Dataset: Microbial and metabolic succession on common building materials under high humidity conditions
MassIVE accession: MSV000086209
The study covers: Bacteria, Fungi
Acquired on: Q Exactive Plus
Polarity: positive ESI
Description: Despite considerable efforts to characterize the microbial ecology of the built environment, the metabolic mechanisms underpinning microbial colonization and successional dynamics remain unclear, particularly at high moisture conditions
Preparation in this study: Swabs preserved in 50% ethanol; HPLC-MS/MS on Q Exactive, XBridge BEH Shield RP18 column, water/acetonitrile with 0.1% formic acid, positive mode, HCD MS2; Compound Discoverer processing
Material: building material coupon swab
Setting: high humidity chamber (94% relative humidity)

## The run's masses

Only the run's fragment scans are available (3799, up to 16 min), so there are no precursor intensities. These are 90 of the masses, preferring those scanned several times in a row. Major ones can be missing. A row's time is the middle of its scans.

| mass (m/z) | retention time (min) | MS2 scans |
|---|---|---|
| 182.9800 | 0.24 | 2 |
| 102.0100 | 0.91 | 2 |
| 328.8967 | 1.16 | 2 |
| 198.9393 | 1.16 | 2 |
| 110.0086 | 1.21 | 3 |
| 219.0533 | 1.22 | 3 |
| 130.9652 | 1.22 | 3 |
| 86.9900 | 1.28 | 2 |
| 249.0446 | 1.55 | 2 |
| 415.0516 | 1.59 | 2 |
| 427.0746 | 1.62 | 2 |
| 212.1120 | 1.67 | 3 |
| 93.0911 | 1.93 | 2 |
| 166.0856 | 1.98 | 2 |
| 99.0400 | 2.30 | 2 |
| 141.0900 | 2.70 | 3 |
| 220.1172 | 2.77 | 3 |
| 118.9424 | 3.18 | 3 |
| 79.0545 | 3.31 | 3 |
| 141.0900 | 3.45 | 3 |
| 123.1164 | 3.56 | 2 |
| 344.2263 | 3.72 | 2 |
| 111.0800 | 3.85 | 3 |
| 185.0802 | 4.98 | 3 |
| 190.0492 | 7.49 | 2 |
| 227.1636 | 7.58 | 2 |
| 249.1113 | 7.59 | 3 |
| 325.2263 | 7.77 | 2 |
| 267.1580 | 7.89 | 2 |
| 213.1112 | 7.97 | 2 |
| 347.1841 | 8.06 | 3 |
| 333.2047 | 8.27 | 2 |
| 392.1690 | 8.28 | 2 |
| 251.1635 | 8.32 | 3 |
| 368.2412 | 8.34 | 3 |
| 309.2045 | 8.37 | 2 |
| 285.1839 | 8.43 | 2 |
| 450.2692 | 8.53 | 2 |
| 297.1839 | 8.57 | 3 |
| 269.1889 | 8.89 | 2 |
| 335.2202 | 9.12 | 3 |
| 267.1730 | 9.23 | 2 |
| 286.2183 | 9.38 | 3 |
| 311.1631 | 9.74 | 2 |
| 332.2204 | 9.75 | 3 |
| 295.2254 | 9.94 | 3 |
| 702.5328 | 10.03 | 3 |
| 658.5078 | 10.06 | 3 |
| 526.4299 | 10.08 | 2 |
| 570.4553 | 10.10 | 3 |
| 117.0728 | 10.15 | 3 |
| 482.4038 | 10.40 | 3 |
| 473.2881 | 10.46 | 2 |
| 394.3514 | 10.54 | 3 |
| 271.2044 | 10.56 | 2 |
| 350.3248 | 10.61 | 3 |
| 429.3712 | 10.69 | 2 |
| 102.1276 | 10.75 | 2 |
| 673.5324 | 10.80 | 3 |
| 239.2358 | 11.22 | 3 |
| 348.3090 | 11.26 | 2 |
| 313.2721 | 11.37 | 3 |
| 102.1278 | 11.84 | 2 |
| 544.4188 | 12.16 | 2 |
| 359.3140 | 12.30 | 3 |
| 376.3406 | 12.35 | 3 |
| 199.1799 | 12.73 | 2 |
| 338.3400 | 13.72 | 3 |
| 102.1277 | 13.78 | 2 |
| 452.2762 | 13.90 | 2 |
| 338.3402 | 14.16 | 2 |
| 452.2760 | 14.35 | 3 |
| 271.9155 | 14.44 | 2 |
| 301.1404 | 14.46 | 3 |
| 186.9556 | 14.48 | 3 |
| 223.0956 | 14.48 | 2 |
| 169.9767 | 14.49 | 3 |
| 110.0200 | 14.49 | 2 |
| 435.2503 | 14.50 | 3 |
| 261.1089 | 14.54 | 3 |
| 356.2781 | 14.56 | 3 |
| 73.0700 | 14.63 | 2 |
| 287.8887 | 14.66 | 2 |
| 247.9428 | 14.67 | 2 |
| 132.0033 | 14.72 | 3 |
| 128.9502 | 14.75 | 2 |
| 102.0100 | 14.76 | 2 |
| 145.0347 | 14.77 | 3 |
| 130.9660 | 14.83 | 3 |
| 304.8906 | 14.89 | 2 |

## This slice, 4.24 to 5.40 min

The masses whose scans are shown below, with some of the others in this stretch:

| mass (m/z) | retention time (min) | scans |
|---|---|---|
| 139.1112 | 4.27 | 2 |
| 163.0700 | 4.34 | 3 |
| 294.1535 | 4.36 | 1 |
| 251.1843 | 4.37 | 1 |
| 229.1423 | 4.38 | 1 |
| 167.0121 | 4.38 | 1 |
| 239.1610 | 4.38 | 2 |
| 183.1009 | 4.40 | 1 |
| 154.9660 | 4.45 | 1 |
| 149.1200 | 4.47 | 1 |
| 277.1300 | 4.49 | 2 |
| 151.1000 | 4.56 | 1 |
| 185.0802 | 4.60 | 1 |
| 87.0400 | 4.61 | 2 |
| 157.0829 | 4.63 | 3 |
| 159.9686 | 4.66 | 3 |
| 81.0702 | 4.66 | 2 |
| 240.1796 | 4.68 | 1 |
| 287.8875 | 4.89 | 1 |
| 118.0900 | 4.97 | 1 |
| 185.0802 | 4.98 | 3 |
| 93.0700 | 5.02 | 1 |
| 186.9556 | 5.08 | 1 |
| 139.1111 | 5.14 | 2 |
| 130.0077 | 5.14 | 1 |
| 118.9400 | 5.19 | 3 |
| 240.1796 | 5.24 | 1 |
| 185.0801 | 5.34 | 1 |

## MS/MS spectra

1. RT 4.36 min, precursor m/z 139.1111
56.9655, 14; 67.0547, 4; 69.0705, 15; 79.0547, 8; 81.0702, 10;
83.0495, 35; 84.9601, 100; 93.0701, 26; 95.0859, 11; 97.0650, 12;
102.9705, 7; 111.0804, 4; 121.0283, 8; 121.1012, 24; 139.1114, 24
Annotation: Ion formula C9H15O+; adduct and structure open. Estimated probability 1.00.
Assigned peaks: m/z 139.1114 C9H15O+ precursor; m/z 121.1012 C9H13+; m/z 97.0650 C6H9O+; m/z 95.0859 C7H11+; m/z 93.0701 C7H9+; m/z 83.0495 C5H7O+; m/z 81.0702 C6H9+; m/z 79.0547 C6H7+; m/z 69.0705 C5H9+
Possible structures for C9H14O [M+H]+ (probability): Trans,cis-2,6-Nonadienal, CCC=CCCC=CC=O: 0.14; 7-methyloct-6-en-1-yn-3-ol, C#CC(O)CCC=C(C)C: 0.05; CC(C)C1C=CC(=O)CC1: 0.05; something else: 0.76

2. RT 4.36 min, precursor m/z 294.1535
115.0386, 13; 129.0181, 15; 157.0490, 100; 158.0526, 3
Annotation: Likely Triethyl citrate, CCOC(=O)CC(O)(CC(=O)OCC)C(=O)OCC (C12H20O7, [M+NH4]+). Estimated probability 0.88. Likely class: Carboxylic acids and derivatives.
Assigned peaks: m/z 157.0490 C7H9O4+; m/z 129.0181 C5H5O4+; m/z 115.0386 C5H7O3+
Possible structures for C12H20O7 [M+NH4]+ (probability): Triethyl citrate, CCOC(=O)CC(O)(CC(=O)OCC)C(=O)OCC: 0.88; something else: 0.12

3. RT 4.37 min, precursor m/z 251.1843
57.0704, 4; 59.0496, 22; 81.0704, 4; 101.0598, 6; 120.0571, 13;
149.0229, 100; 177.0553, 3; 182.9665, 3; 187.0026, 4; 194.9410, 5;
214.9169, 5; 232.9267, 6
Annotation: Low-mass fragments fit 59.0496 C3H7O+.

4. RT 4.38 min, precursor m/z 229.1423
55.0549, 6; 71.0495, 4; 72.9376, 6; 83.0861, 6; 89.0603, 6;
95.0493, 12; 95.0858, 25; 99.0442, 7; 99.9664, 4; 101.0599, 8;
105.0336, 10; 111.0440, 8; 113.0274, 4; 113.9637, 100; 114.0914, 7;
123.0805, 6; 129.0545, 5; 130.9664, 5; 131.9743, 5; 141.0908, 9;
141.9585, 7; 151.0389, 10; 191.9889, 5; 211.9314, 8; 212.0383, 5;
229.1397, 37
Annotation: Best ion formula, uncertain: C12H21O4+. Another ion of the same compound would help confirm this.

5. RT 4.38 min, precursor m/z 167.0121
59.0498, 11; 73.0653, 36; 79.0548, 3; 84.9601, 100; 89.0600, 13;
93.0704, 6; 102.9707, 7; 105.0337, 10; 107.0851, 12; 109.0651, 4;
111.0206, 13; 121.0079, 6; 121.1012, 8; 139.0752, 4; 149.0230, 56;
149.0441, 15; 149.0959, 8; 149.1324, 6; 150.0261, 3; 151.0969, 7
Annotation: Low-mass fragments fit 59.0498 C3H7O+.

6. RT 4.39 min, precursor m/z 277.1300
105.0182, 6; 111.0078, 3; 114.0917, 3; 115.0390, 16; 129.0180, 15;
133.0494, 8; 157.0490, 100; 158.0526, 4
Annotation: Low-mass fragments fit 115.0390 C5H7O3+, 105.0182 C3H5O4+.

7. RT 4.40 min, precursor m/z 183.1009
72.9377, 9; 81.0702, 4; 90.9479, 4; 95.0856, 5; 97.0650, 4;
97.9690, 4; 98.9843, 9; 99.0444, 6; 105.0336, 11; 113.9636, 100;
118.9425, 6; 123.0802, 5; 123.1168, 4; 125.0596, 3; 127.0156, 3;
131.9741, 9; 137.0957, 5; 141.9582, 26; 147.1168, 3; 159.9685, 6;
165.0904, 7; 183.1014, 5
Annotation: Ion formula C10H15O3+; adduct and structure open. This scan alone may not settle the call. Much of the strong signal is not assigned to this ion.

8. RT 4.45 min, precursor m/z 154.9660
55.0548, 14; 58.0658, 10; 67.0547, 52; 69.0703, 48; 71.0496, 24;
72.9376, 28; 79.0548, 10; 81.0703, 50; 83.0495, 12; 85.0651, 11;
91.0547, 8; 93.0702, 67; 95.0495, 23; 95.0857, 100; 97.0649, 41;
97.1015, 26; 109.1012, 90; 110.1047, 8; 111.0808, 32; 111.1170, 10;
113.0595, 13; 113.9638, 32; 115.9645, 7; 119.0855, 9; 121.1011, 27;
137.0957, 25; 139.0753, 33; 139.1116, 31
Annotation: Probably not a sample metabolite as such: iron adduct ion, FeC4H5NO2+. This scan alone may not settle the call. Estimated probability 0.89.

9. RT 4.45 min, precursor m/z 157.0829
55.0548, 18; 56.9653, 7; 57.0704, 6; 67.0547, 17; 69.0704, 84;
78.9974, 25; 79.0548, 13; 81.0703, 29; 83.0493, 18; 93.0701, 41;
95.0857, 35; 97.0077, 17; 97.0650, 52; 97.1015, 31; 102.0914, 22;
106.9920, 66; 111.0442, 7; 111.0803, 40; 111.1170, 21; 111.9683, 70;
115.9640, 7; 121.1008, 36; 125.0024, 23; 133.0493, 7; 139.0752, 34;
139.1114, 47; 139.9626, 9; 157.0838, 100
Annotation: Best ion formula, uncertain: C6H14NaO3+. Another ion of the same compound would help confirm this. Much of the strong signal is not assigned to this ion.

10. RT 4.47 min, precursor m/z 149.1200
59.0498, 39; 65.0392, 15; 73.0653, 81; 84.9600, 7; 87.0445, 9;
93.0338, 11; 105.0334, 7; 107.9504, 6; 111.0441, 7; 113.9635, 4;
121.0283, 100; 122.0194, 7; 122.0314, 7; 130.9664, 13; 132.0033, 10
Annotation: Unassigned.

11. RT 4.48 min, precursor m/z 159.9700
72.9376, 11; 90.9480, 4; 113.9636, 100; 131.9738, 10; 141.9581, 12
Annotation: Reads as inorganic or metal-containing ion. Estimated probability 0.80.

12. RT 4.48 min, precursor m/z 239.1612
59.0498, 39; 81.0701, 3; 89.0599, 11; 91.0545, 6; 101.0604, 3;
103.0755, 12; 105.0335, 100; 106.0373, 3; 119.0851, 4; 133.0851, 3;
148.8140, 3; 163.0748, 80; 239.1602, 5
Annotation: Best ion formula, uncertain: C12H24NaO3+. Another ion of the same compound would help confirm this.

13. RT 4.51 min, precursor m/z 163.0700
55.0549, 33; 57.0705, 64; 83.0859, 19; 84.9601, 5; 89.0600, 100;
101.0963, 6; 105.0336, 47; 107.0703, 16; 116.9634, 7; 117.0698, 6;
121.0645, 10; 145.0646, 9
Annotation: Low-mass fragments fit 107.0703 C4H11O3+, 89.0600 C4H9O2+. Possible markers: 89.0600 (polyethylene glycol unit).

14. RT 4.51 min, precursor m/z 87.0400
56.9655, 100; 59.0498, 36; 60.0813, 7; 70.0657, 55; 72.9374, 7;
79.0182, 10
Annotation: Unassigned.

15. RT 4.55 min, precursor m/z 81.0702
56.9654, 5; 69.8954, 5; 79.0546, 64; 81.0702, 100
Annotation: Ion formula C6H9+; adduct and structure open. This scan alone may not settle the call.

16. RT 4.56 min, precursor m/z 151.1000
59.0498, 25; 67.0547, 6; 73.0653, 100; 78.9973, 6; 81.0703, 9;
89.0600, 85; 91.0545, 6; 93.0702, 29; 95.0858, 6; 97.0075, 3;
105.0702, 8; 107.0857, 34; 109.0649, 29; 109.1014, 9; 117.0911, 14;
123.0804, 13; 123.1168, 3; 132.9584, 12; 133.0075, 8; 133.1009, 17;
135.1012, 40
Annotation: Low-mass fragments fit 109.1014 C8H13+, 109.0649 C7H9O+, 107.0857 C8H11+, 105.0702 C8H9+, 95.0858 C7H11+, 93.0702 C7H9+, 91.0545 C7H7+, 81.0703 C6H9+.

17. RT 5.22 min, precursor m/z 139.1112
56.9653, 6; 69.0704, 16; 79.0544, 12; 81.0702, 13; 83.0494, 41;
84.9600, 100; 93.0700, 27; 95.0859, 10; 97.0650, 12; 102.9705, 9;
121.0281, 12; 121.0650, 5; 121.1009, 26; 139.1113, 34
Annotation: Ion formula C9H15O+; adduct and structure open. Estimated probability 1.00.
Assigned peaks: m/z 139.1113 C9H15O+ precursor; m/z 121.1009 C9H13+; m/z 97.0650 C6H9O+; m/z 95.0859 C7H11+; m/z 93.0700 C7H9+; m/z 83.0494 C5H7O+; m/z 81.0702 C6H9+; m/z 79.0544 C6H7+; m/z 69.0704 C5H9+
Possible structures for C9H14O [M+H]+ (probability): Trans,cis-2,6-Nonadienal, CCC=CCCC=CC=O: 0.14; 7-methyloct-6-en-1-yn-3-ol, C#CC(O)CCC=C(C)C: 0.05; CC(C)C1C=CC(=O)CC1: 0.05; something else: 0.76

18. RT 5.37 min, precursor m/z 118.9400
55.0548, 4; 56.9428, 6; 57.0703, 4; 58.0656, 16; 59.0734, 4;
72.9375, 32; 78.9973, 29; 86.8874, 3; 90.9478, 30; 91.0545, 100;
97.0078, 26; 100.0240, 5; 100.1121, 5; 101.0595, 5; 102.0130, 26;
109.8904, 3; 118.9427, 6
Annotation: Unknown.

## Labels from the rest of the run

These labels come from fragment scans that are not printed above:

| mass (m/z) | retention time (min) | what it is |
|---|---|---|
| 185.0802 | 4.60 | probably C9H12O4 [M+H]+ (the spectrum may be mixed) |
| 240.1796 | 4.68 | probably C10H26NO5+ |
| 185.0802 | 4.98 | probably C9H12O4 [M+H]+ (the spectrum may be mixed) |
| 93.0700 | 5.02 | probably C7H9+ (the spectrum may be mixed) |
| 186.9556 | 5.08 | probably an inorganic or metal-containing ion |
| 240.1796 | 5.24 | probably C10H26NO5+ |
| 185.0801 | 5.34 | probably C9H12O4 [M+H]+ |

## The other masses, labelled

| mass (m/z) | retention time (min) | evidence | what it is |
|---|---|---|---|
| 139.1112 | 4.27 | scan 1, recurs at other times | C9H15O+ (perhaps background, or a peak's tail) |
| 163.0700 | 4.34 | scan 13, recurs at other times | not assigned (perhaps background, or a peak's tail) |
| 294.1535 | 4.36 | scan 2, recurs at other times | likely Triethyl citrate, C12H20O7 [M+NH4]+, usually a lab contaminant (perhaps background, or a peak's tail) |
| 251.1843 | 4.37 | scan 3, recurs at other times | not assigned (perhaps background, or a peak's tail) |
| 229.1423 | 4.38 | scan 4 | tentatively C12H21O4+ |
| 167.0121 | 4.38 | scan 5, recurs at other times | not assigned (perhaps background, or a peak's tail) |
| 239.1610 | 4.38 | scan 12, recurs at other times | tentatively C12H24NaO3+ (perhaps background, or a peak's tail) |
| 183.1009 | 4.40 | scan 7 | probably C10H15O3+ (the spectrum may be mixed) |
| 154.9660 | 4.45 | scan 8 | probably an iron adduct ion |
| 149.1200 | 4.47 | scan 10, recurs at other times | not assigned (perhaps background, or a peak's tail) |
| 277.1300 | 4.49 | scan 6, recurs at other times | not assigned (perhaps background, or a peak's tail) |
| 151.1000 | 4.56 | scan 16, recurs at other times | not assigned (perhaps background, or a peak's tail) |
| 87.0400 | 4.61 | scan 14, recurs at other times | not assigned (perhaps background, or a peak's tail) |
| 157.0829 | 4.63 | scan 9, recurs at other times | tentatively C6H14NaO3+ (the spectrum may be mixed) (perhaps background, or a peak's tail) |
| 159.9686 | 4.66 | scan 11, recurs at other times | probably an inorganic or metal-containing ion (perhaps background, or a peak's tail) |
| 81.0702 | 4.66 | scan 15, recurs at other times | probably C6H9+ (perhaps background, or a peak's tail) |
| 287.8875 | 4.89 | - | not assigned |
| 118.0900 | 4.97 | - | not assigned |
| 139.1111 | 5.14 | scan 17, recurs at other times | C9H15O+ (perhaps background, or a peak's tail) |
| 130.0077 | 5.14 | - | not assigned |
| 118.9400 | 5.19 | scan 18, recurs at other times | not assigned (perhaps background, or a peak's tail) |